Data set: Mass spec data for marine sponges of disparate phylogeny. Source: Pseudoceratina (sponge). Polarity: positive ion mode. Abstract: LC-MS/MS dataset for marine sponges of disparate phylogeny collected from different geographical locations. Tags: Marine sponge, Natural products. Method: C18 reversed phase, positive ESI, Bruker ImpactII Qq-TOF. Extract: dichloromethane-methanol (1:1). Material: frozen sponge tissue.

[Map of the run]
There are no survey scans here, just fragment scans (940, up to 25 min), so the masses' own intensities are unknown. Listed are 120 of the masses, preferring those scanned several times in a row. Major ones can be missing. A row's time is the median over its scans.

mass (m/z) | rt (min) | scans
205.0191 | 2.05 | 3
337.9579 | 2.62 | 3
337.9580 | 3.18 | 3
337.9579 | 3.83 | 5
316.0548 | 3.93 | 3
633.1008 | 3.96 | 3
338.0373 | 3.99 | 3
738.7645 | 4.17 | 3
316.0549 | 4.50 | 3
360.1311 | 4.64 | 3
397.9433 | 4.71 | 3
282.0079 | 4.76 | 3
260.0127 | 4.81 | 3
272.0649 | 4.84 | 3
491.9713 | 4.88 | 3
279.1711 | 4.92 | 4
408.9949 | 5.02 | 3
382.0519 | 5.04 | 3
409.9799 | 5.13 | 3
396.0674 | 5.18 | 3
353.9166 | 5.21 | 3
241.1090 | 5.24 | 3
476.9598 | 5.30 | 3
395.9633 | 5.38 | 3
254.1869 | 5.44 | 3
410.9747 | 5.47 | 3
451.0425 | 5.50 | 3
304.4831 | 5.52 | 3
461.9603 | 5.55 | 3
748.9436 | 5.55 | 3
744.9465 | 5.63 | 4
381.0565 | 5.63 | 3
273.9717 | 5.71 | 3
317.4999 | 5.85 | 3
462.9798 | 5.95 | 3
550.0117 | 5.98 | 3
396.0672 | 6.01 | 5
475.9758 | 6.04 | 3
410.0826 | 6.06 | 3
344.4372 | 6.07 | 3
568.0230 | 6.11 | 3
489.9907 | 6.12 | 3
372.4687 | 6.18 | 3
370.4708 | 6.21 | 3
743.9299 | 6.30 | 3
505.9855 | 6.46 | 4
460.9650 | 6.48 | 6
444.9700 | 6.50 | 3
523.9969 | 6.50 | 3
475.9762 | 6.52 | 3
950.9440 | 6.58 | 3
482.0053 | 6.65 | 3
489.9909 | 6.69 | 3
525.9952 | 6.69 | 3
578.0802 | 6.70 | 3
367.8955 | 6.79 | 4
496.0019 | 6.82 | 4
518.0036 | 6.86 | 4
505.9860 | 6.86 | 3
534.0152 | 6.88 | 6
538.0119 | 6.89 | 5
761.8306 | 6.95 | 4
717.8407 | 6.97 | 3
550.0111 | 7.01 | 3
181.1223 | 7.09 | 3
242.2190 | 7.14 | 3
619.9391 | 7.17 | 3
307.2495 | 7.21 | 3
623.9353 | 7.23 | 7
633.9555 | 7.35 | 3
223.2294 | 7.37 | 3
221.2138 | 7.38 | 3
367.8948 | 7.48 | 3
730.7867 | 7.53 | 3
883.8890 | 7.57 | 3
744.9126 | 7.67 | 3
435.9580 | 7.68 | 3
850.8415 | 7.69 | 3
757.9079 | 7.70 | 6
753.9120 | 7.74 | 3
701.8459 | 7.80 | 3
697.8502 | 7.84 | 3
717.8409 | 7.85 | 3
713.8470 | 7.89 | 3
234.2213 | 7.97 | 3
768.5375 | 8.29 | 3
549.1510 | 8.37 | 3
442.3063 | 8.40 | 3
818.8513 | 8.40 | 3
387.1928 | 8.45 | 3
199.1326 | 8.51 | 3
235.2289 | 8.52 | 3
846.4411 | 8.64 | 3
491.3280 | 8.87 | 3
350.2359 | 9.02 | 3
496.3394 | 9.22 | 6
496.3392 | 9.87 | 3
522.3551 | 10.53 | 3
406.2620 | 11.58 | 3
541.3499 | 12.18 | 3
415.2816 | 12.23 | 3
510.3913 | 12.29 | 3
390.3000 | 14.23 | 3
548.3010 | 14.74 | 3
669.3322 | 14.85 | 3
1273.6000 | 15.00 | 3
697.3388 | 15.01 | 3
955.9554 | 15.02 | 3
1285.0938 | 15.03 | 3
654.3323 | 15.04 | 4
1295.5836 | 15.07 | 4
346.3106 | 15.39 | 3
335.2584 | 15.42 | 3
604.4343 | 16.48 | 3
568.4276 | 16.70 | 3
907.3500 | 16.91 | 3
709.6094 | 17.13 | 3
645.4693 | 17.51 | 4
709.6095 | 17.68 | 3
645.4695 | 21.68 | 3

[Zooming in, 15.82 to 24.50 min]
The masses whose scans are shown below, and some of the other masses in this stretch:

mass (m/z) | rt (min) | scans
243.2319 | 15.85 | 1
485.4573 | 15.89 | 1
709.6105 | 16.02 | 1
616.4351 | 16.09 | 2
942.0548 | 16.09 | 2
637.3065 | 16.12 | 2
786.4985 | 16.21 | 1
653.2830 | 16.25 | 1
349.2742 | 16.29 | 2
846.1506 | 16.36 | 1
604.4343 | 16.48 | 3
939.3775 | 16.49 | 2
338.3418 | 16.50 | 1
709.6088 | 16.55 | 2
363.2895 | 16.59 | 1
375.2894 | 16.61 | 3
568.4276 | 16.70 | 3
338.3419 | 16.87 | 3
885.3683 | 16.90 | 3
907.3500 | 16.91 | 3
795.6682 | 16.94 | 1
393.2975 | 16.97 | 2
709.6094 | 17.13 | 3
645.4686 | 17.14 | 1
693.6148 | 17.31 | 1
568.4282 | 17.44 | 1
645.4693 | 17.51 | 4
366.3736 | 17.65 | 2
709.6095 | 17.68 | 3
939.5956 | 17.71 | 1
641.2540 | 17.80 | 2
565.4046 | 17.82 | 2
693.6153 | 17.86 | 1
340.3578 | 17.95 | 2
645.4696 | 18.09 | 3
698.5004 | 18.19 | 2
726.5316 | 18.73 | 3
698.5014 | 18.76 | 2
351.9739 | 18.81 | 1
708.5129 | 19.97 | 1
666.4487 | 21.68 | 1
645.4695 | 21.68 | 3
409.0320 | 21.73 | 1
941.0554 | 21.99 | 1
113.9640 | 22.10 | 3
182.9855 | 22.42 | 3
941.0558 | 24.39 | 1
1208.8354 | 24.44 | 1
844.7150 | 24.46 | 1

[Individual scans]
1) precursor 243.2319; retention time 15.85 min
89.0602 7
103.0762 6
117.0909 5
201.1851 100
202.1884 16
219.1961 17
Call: Likely formula C15H30O2 ([M+H]+, ion C15H31O2+). Estimated probability 0.98.
Structure candidates for C15H30O2 [M+H]+, most likely first:
- propionyl dodecanoate, CCCCCCCCCCCC(=O)OCCC, p=0.28
- Isopropyl dodecanoate, CCCCCCCCCCCC(=O)OC(C)C, p=0.26
- other, p=0.46
Peak assignments:
- 201.1851 C12H25O2+
- 117.0909 C6H13O2+
- 103.0762 C5H11O2+

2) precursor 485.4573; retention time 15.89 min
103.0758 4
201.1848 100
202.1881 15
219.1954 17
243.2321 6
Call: Elutes with scan 1, and together they fit one molecule, C15H30O2, as [M+H]+ there and [2M+H]+ here. That would make the ion C30H61O4+.
Structure candidates for C15H30O2 [2M+H]+, most likely first:
- propionyl dodecanoate, CCCCCCCCCCCC(=O)OCCC, p=0.20
- Isopropyl dodecanoate, CCCCCCCCCCCC(=O)OC(C)C, p=0.18
- other, p=0.62
Peak assignments:
- 243.2321 C15H31O2+
- 219.1954 C12H27O3+
- 201.1848 C12H25O2+
- 103.0758 C5H11O2+

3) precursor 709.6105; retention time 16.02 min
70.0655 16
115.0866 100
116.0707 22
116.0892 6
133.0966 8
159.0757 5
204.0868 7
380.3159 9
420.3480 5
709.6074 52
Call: Ion formula probably C42H81N2O6+. Estimated probability 0.65.
Structure candidates for C42H80N2O6 [M+H]+, most likely first:
- CCCCCCCCCCCCCCCC(CC(=O)NC(CCCN)C(=O)O)OC(=O)CC(O)CCCCCCCC1CC1CCCCCC, p=0.44
- other, p=0.56
Peak assignments:
- 709.6074 C42H81N2O6+ precursor
- 420.3480 C26H46NO3+
- 380.3159 C23H42NO3+
- 204.0868 C8H14NO5+
- 159.0757 C6H11N2O3+
- 133.0966 C5H13N2O2+
- 116.0707 C5H10NO2+
- 115.0866 C5H11N2O+
- 70.0655 C4H8N+

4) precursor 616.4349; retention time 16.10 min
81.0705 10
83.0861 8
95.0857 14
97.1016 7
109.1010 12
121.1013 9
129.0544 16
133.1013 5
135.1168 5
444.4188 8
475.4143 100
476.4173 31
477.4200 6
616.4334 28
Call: Ion formula C33H63NO7P+; adduct and structure open. Estimated probability 0.97.
Peak assignments:
- 616.4334 C33H63NO7P+ precursor
- 475.4143 C31H55O3+
- 444.4188 C30H54NO+
- 135.1168 C10H15+
- 133.1013 C10H13+
- 129.0544 C6H9O3+
- 121.1013 C9H13+
- 109.1010 C8H13+
- 97.1016 C7H13+
- 95.0857 C7H11+
- 83.0861 C6H11+
- 81.0705 C6H9+

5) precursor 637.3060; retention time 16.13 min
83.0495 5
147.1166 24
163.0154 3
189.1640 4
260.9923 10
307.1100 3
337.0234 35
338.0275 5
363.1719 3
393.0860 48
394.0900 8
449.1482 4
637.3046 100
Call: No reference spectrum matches. No formula scored well. By mass alone: 147.1166 C11H15+, 83.0495 C5H7O+.

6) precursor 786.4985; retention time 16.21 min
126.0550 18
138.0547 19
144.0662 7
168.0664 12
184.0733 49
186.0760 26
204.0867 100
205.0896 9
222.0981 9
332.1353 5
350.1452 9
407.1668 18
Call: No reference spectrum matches. No formula scored well. By mass alone: 168.0664 C8H10NO3+, 144.0662 C6H10NO3+, 126.0550 C6H8NO2+.

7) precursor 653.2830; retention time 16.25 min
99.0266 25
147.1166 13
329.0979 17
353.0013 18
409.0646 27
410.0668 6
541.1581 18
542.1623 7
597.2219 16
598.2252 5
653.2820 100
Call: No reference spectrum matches. No formula scored well. Neutral losses: C4H8 to 597.2219. By mass alone: 147.1166 C11H15+.

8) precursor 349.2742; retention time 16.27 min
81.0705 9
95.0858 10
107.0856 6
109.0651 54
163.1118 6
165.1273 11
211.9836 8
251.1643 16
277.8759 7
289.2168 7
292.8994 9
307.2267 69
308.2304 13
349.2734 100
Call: Ion formula C22H37O3+; adduct and structure open. Estimated probability 0.98.
Structure candidates for C22H36O3 [M+H]+, most likely first:
- CCCC=Cc1oc(CCCCCCCCCCC(=O)O)c(C)c1C, p=0.36
- other, p=0.64
Peak assignments:
- 349.2734 C22H37O3+ precursor
- 307.2267 C19H31O3+
- 289.2168 C19H29O2+
- 251.1643 C15H23O3+
- 165.1273 C11H17O+
- 163.1118 C11H15O+
- 109.0651 C7H9O+
- 107.0856 C8H11+
- 95.0858 C7H11+
- 81.0705 C6H9+

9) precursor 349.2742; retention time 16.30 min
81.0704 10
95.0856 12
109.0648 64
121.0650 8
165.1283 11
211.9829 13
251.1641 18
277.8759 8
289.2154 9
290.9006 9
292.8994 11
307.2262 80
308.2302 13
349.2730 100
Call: Ion formula C22H37O3+; adduct and structure open. Estimated probability 0.98.
Structure candidates for C22H36O3 [M+H]+, most likely first:
- CCCC=Cc1oc(CCCCCCCCCCC(=O)O)c(C)c1C, p=0.36
- other, p=0.64
Peak assignments:
- 349.2730 C22H37O3+ precursor
- 307.2262 C19H31O3+
- 289.2154 C19H29O2+
- 251.1641 C15H23O3+
- 165.1283 C11H17O+
- 121.0650 C8H9O+
- 109.0648 C7H9O+
- 95.0856 C7H11+
- 81.0704 C6H9+

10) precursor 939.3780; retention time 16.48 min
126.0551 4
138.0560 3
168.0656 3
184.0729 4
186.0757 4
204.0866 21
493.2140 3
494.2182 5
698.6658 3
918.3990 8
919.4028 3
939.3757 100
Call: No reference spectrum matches. No formula scored well. By mass alone: 168.0656 C8H10NO3+, 126.0551 C6H8NO2+.

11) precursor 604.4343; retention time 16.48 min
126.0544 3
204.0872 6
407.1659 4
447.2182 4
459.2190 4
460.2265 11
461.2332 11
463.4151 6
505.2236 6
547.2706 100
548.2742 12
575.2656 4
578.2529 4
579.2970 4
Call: Ion formula probably C32H63NO7P+. This scan alone may not settle the call. Some main peaks are unassigned, so the spectrum may be mixed.

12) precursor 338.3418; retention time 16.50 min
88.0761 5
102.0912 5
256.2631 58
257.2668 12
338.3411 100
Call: Likely N-cyclohexylhexadecanamide, CCCCCCCCCCCCCCCC(=O)NC1CCCCC1 or a close isomer (C22H43NO, [M+H]+). Estimated probability 0.75. Class: Fatty Acyls.
Peak assignments:
- 338.3411 C22H44NO+ precursor
- 256.2631 C16H34NO+
- 102.0912 C5H12NO+
- 88.0761 C4H10NO+

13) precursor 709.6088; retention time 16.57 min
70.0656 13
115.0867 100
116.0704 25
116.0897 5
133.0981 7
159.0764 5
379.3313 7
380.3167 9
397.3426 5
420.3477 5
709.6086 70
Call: Ion formula probably C42H81N2O6+. Estimated probability 0.65.
Structure candidates for C42H80N2O6 [M+H]+, most likely first:
- CCCCCCCCCCCCCCCC(CC(=O)NC(CCCN)C(=O)O)OC(=O)CC(O)CCCCCCCC1CC1CCCCCC, p=0.44
- other, p=0.56
Peak assignments:
- 709.6086 C42H81N2O6+ precursor
- 420.3477 C26H46NO3+
- 397.3426 C23H45N2O3+
- 380.3167 C23H42NO3+
- 379.3313 C23H43N2O2+
- 159.0764 C6H11N2O3+
- 133.0981 C5H13N2O2+
- 116.0704 C5H10NO2+
- 115.0867 C5H11N2O+
- 70.0656 C4H8N+

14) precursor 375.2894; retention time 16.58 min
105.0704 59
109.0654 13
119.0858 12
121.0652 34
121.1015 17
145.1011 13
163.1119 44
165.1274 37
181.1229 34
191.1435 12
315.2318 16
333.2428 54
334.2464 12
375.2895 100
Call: Ion formula probably C24H39O3+. Estimated probability 0.89.
Peak assignments:
- 375.2895 C24H39O3+ precursor
- 333.2428 C21H33O3+
- 315.2318 C21H31O2+
- 191.1435 C13H19O+
- 181.1229 C11H17O2+
- 165.1274 C11H17O+
- 163.1119 C11H15O+
- 145.1011 C11H13+
- 121.1015 C9H13+
- 121.0652 C8H9O+
- 119.0858 C9H11+
- 109.0654 C7H9O+
- 105.0704 C8H9+

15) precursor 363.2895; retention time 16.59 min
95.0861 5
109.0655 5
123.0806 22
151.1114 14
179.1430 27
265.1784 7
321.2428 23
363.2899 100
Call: Ion formula probably C23H39O3+. Estimated probability 0.70.
Peak assignments:
- 363.2899 C23H39O3+ precursor
- 321.2428 C20H33O3+
- 265.1784 C16H25O3+
- 179.1430 C12H19O+
- 151.1114 C10H15O+
- 123.0806 C8H11O+
- 109.0655 C7H9O+
- 95.0861 C7H11+

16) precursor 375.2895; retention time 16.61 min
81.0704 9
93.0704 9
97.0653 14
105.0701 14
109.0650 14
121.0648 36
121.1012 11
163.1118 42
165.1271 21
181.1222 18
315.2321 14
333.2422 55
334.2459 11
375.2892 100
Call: Ion formula probably C24H39O3+. Estimated probability 0.89.
Peak assignments:
- 375.2892 C24H39O3+ precursor
- 333.2422 C21H33O3+
- 315.2321 C21H31O2+
- 181.1222 C11H17O2+
- 165.1271 C11H17O+
- 163.1118 C11H15O+
- 121.1012 C9H13+
- 121.0648 C8H9O+
- 109.0650 C7H9O+
- 105.0701 C8H9+
- 97.0653 C6H9O+
- 93.0704 C7H9+
- 81.0704 C6H9+

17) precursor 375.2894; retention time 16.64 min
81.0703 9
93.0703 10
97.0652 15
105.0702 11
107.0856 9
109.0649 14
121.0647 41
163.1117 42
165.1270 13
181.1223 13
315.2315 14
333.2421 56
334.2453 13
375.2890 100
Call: Ion formula probably C24H39O3+. Estimated probability 0.89.
Peak assignments:
- 375.2890 C24H39O3+ precursor
- 333.2421 C21H33O3+
- 315.2315 C21H31O2+
- 181.1223 C11H17O2+
- 165.1270 C11H17O+
- 163.1117 C11H15O+
- 121.0647 C8H9O+
- 109.0649 C7H9O+
- 107.0856 C8H11+
- 105.0702 C8H9+
- 97.0652 C6H9O+
- 93.0703 C7H9+
- 81.0703 C6H9+

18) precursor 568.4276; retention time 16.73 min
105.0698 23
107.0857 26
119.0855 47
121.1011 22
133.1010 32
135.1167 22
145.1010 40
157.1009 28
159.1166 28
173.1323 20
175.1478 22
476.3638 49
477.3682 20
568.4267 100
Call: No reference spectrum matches. Candidate ion formulas, none certain: C36H59NO2P+ 0.11. By mass alone: 173.1323 C13H17+, 159.1166 C12H15+, 157.1009 C12H13+, 145.1010 C11H13+, 135.1167 C10H15+, 133.1010 C10H13+, 121.1011 C9H13+, 119.0855 C9H11+, 107.0857 C8H11+, 105.0698 C8H9+.

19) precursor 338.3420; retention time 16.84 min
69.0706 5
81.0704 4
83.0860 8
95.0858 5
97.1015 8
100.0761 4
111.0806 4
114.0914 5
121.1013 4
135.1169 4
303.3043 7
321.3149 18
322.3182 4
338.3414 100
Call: Likely formula C22H43NO ([M+H]+, ion C22H44NO+). Estimated probability 0.98.
Peak assignments:
- 338.3414 C22H44NO+ precursor
- 321.3149 C22H41O+
- 303.3043 C22H39+
- 135.1169 C10H15+
- 121.1013 C9H13+
- 114.0914 C6H12NO+
- 111.0806 C7H11O+
- 100.0761 C5H10NO+
- 97.1015 C7H13+
- 95.0858 C7H11+
- 83.0860 C6H11+
- 81.0704 C6H9+
- 69.0706 C5H9+

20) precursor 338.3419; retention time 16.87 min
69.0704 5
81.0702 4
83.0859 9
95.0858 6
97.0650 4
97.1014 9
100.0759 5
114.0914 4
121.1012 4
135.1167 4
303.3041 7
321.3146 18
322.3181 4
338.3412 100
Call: Likely formula C22H43NO ([M+H]+, ion C22H44NO+). Estimated probability 0.98.
Peak assignments:
- 338.3412 C22H44NO+ precursor
- 321.3146 C22H41O+
- 303.3041 C22H39+
- 135.1167 C10H15+
- 121.1012 C9H13+
- 114.0914 C6H12NO+
- 100.0759 C5H10NO+
- 97.1014 C7H13+
- 97.0650 C6H9O+
- 95.0858 C7H11+
- 83.0859 C6H11+
- 81.0702 C6H9+
- 69.0704 C5H9+

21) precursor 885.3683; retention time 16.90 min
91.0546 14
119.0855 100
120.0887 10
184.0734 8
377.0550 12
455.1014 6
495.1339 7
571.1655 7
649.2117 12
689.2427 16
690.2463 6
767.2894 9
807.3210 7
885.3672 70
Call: [M+H]+ of C53H58O8P2; best candidate, uncertain: CC(C)(c1ccccc1)c1ccc(OP2(=O)OCC3(CO2)COP(=O)(Oc2ccc(C(C)(C)c4ccccc4)cc2C(C)(C)c2ccccc2)OC3)c(C(C)(C)c2ccccc2)c1. This scan alone may not settle the call. Estimated probability 0.52.
Structure candidates for C53H58O8P2 [M+H]+, most likely first:
- CC(C)(c1ccccc1)c1ccc(OP2(=O)OCC3(CO2)COP(=O)(Oc2ccc(C(C)(C)c4ccccc4)cc2C(C)(C)c2ccccc2)OC3)c(C(C)(C)c2ccccc2)c1, p=0.52
- other, p=0.48
Peak assignments:
- 885.3672 C53H59O8P2+ precursor
- 807.3210 C47H53O8P2+
- 455.1014 C20H25O8P2+
- 377.0550 C14H19O8P2+
- 119.0855 C9H11+
- 91.0546 C7H7+

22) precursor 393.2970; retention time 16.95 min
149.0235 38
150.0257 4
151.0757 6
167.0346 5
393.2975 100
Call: Likely formula C22H42O4 ([M+Na]+, ion C22H42NaO4+).

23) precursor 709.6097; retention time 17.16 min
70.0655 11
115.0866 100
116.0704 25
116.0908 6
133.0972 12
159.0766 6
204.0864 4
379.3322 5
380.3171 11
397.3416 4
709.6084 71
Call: Ion formula probably C42H81N2O6+. Estimated probability 0.65.
Structure candidates for C42H80N2O6 [M+H]+, most likely first:
- CCCCCCCCCCCCCCCC(CC(=O)NC(CCCN)C(=O)O)OC(=O)CC(O)CCCCCCCC1CC1CCCCCC, p=0.44
- other, p=0.56
Peak assignments:
- 709.6084 C42H81N2O6+ precursor
- 397.3416 C23H45N2O3+
- 380.3171 C23H42NO3+
- 379.3322 C23H43N2O2+
- 204.0864 C8H14NO5+
- 159.0766 C6H11N2O3+
- 133.0972 C5H13N2O2+
- 116.0704 C5H10NO2+
- 115.0866 C5H11N2O+
- 70.0655 C4H8N+

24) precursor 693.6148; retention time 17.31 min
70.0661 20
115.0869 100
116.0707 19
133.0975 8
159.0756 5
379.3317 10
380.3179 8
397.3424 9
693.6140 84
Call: Likely formula C42H80N2O5 ([M+H]+, ion C42H81N2O5+). Estimated probability 0.97.
Structure candidates for C42H80N2O5 [M+H]+, most likely first:
- CCCCCCCCCCCCCCCC(CC(=O)NC(CCCN)C(=O)O)OC(=O)CCCCCCCCCC1CC1CCCCCC, p=0.24
- CCCCCCCCCC=CCCCCCCCC(=O)OC(CCCCCCCCC)CCCCCCCC(=O)NC(CCCN)C(=O)O, p=0.03
- CCCCCCCCC=CCCCCCCCCC(=O)OC(CCCCCCCCCCCCCCC)CC(=O)NC(CCCN)C(=O)O (in silico), p=0.03
- other, p=0.70
Peak assignments:
- 693.6140 C42H81N2O5+ precursor
- 397.3424 C23H45N2O3+
- 379.3317 C23H43N2O2+
- 159.0756 C6H11N2O3+
- 133.0975 C5H13N2O2+
- 116.0707 C5H10NO2+
- 115.0869 C5H11N2O+
- 70.0661 C4H8N+

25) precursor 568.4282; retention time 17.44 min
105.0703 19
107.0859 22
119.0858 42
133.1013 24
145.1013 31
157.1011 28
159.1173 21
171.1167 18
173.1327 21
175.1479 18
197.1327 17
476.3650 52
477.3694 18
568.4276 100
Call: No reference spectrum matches. Candidate ion formulas, none certain: C36H59NO2P+ 0.10. By mass alone: 173.1327 C13H17+, 171.1167 C13H15+, 159.1173 C12H15+, 157.1011 C12H13+, 145.1013 C11H13+, 133.1013 C10H13+, 119.0858 C9H11+, 107.0859 C8H11+, 105.0703 C8H9+.

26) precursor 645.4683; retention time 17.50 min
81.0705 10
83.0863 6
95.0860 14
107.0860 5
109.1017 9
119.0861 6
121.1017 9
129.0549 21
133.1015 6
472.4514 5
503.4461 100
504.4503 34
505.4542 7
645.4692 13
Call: Ion formula probably C37H66NaO7+. Estimated probability 0.52.
Peak assignments:
- 645.4692 C37H66NaO7+ precursor
- 133.1015 C10H13+
- 129.0549 C6H9O3+
- 121.1017 C9H13+
- 119.0861 C9H11+
- 109.1017 C8H13+
- 107.0860 C8H11+
- 95.0860 C7H11+
- 83.0863 C6H11+
- 81.0705 C6H9+

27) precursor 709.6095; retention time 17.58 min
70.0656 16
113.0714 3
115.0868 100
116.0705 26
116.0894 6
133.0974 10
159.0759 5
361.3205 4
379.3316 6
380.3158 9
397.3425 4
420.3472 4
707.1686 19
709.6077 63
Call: Ion formula probably C42H81N2O6+. Estimated probability 0.65.
Structure candidates for C42H80N2O6 [M+H]+, most likely first:
- CCCCCCCCCCCCCCCC(CC(=O)NC(CCCN)C(=O)O)OC(=O)CC(O)CCCCCCCC1CC1CCCCCC, p=0.44
- other, p=0.56
Peak assignments:
- 709.6077 C42H81N2O6+ precursor
- 420.3472 C26H46NO3+
- 380.3158 C23H42NO3+
- 379.3316 C23H43N2O2+
- 361.3205 C23H41N2O+
- 159.0759 C6H11N2O3+
- 133.0974 C5H13N2O2+
- 116.0705 C5H10NO2+
- 115.0868 C5H11N2O+
- 70.0656 C4H8N+

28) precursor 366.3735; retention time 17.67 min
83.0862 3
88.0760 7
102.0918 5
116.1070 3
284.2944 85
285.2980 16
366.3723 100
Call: Likely N-cyclohexyloctadecanamide, CCCCCCCCCCCCCCCCCC(=O)NC1CCCCC1 or a close isomer (C24H47NO, [M+H]+). Estimated probability 0.78.
Peak assignments:
- 366.3723 C24H48NO+ precursor
- 284.2944 C18H38NO+
- 102.0918 C5H12NO+
- 88.0760 C4H10NO+

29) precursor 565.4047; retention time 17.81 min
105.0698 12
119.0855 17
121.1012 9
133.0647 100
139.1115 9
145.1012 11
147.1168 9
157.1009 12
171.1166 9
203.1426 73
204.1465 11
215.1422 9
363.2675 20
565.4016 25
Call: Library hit: Canthaxanthin (Euglenanone); C40H52O2; [M+H]+; CC(C=CC=C(C)C=CC1=C(C)C(=O)CCC1(C)C)=CC=CC=C(C)C=CC=C(C)C=CC1=C(C)C(=O)CCC1(C)C.
Peak assignments:
- 565.4016 C40H53O2+ precursor
- 215.1422 C15H19O+
- 203.1426 C14H19O+ (piece *C=C(C)C=CC1=C(C)C(=O)CCC1(C)C)
- 171.1166 C13H15+
- 157.1009 C12H13+
- 147.1168 C11H15+
- 145.1012 C11H13+
- 139.1115 C9H15O+ (piece *C1=C(C)C(=O)CCC1(C)C)
- 133.0647 C9H9O+
- 121.1012 C9H13+
- 119.0855 C9H11+
- 105.0698 C8H9+

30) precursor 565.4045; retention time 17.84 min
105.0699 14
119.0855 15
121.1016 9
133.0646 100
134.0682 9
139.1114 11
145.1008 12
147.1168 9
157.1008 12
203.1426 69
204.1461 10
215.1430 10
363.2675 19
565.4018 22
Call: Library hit: Canthaxanthin (Euglenanone); C40H52O2; [M+H]+; CC(C=CC=C(C)C=CC1=C(C)C(=O)CCC1(C)C)=CC=CC=C(C)C=CC=C(C)C=CC1=C(C)C(=O)CCC1(C)C. A positional isomer or stereoisomer could give the same spectrum.
Peak assignments:
- 565.4018 C40H53O2+ precursor
- 215.1430 C15H19O+
- 203.1426 C14H19O+
- 157.1008 C12H13+
- 147.1168 C11H15+
- 145.1008 C11H13+
- 139.1114 C9H15O+
- 133.0646 C9H9O+
- 121.1016 C9H13+
- 119.0855 C9H11+
- 105.0699 C8H9+

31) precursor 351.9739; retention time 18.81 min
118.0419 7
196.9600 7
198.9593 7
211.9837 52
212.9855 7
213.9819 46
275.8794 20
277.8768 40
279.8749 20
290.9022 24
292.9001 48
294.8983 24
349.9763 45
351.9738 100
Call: Reads as inorganic or metal-containing ion. Estimated probability 0.80.

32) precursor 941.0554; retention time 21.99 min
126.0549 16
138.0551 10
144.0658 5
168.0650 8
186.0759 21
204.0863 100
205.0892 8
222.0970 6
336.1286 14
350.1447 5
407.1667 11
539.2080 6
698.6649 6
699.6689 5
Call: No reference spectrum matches. No formula scored well. By mass alone: 144.0658 C6H10NO3+, 138.0551 C7H8NO2+.

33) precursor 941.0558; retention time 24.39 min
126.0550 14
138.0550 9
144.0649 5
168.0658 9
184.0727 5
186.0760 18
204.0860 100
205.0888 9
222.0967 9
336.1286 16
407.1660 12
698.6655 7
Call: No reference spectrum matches. No formula scored well. By mass alone: 168.0658 C8H10NO3+, 138.0550 C7H8NO2+, 126.0550 C6H8NO2+.

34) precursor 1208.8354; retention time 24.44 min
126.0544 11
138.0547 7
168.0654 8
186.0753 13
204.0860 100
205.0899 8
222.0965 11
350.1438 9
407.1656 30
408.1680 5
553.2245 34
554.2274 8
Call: Ion formula probably C62H118N3O19+. Estimated probability 0.73.
Peak assignments:
- 350.1438 C14H24NO9+
- 222.0965 C8H16NO6+
- 204.0860 C8H14NO5+
- 186.0753 C8H12NO4+
- 168.0654 C8H10NO3+
- 138.0547 C7H8NO2+
- 126.0544 C6H8NO2+

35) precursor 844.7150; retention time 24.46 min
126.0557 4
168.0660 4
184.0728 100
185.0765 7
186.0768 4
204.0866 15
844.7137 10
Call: [M+H]+ of PC O-41:1, C49H98NO7P (rule-based lipid annotation).
Peak assignments:
- 844.7137 C49H99NO7P+ precursor
- 184.0728 C5H15NO4P+
- 168.0660 C8H10NO3+
- 126.0557 C6H8NO2+

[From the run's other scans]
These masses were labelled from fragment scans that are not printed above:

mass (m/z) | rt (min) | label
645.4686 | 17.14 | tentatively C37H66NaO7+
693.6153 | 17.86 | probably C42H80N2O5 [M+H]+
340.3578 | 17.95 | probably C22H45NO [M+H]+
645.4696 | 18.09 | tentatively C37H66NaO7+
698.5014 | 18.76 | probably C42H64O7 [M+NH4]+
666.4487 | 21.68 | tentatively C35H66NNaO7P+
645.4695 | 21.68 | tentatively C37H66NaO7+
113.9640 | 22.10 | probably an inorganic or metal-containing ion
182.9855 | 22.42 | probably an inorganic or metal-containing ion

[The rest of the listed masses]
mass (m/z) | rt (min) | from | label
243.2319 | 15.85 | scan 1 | probably C15H30O2 [M+H]+
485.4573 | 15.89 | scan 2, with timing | probably [2M+H]+ of the molecule that gives 243.2319 (C15H30O2)
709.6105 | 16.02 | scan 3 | tentatively C42H81N2O6+
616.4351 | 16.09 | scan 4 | C33H63NO7P+
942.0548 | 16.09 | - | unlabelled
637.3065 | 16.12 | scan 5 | unlabelled
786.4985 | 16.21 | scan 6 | unlabelled
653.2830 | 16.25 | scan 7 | unlabelled
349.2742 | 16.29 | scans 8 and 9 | C22H37O3+
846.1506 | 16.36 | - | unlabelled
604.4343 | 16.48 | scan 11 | tentatively C32H63NO7P+ (the spectrum may be mixed)
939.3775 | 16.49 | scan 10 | unlabelled
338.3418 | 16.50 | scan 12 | likely N-cyclohexylhexadecanamide or an isomer, C22H43NO [M+H]+, usually a lab contaminant
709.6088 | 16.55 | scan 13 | tentatively C42H81N2O6+
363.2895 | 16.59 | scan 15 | tentatively C23H39O3+
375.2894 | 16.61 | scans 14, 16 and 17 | tentatively C24H39O3+
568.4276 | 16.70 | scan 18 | unlabelled
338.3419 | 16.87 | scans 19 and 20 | probably C22H43NO [M+H]+
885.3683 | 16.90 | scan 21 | tentatively CC(C)(c1ccccc1)c1ccc(OP2(=O)OCC3(CO2)COP(=O)(Oc2ccc(C(C)(C)c4ccccc4)cc2C(C)(C)c2ccccc2)OC3)c(C(C)(C)c2ccccc2)c1, C53H58O8P2 [M+H]+, usually a lab contaminant
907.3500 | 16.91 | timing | probably [M+Na]+ of the molecule that gives 885.3683 (C53H58O8P2), usually a lab contaminant
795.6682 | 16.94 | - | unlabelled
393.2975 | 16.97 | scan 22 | probably C22H42O4 [M+Na]+
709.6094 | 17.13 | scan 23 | tentatively C42H81N2O6+
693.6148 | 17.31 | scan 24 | probably C42H80N2O5 [M+H]+
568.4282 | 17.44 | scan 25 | unlabelled
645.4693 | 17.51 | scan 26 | tentatively C37H66NaO7+
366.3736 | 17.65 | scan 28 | likely N-cyclohexyloctadecanamide or an isomer, C24H47NO [M+H]+, usually a lab contaminant
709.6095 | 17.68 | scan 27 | tentatively C42H81N2O6+
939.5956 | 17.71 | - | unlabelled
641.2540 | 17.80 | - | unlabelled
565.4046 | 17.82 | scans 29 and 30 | putatively Canthaxanthin (Euglenanone), C40H52O2 [M+H]+
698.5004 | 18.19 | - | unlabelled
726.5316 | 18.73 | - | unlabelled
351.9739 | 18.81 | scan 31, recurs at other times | probably an inorganic or metal-containing ion (perhaps background, or a peak's tail)
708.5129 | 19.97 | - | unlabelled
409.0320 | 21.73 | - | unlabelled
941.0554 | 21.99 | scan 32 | unlabelled
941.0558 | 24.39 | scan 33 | unlabelled
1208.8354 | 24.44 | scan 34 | tentatively C62H118N3O19+
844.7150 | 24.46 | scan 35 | PC O-41:1, C49H98NO7P [M+H]+

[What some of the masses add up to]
- At 15.85 min, 2 masses probably come from one molecule, C15H30O2: 243.2319 [M+H]+ and 485.4573 [2M+H]+.
- At 16.90 min, 2 masses probably come from one molecule, tentatively CC(C)(c1ccccc1)c1ccc(OP2(=O)OCC3(CO2)COP(=O)(Oc2ccc(C(C)(C)c4ccccc4)cc2C(C)(C)c2ccccc2)OC3)c(C(C)(C)c2ccccc2)c1 (C53H58O8P2), usually a lab contaminant: 885.3683 [M+H]+ and 907.3500 [M+Na]+.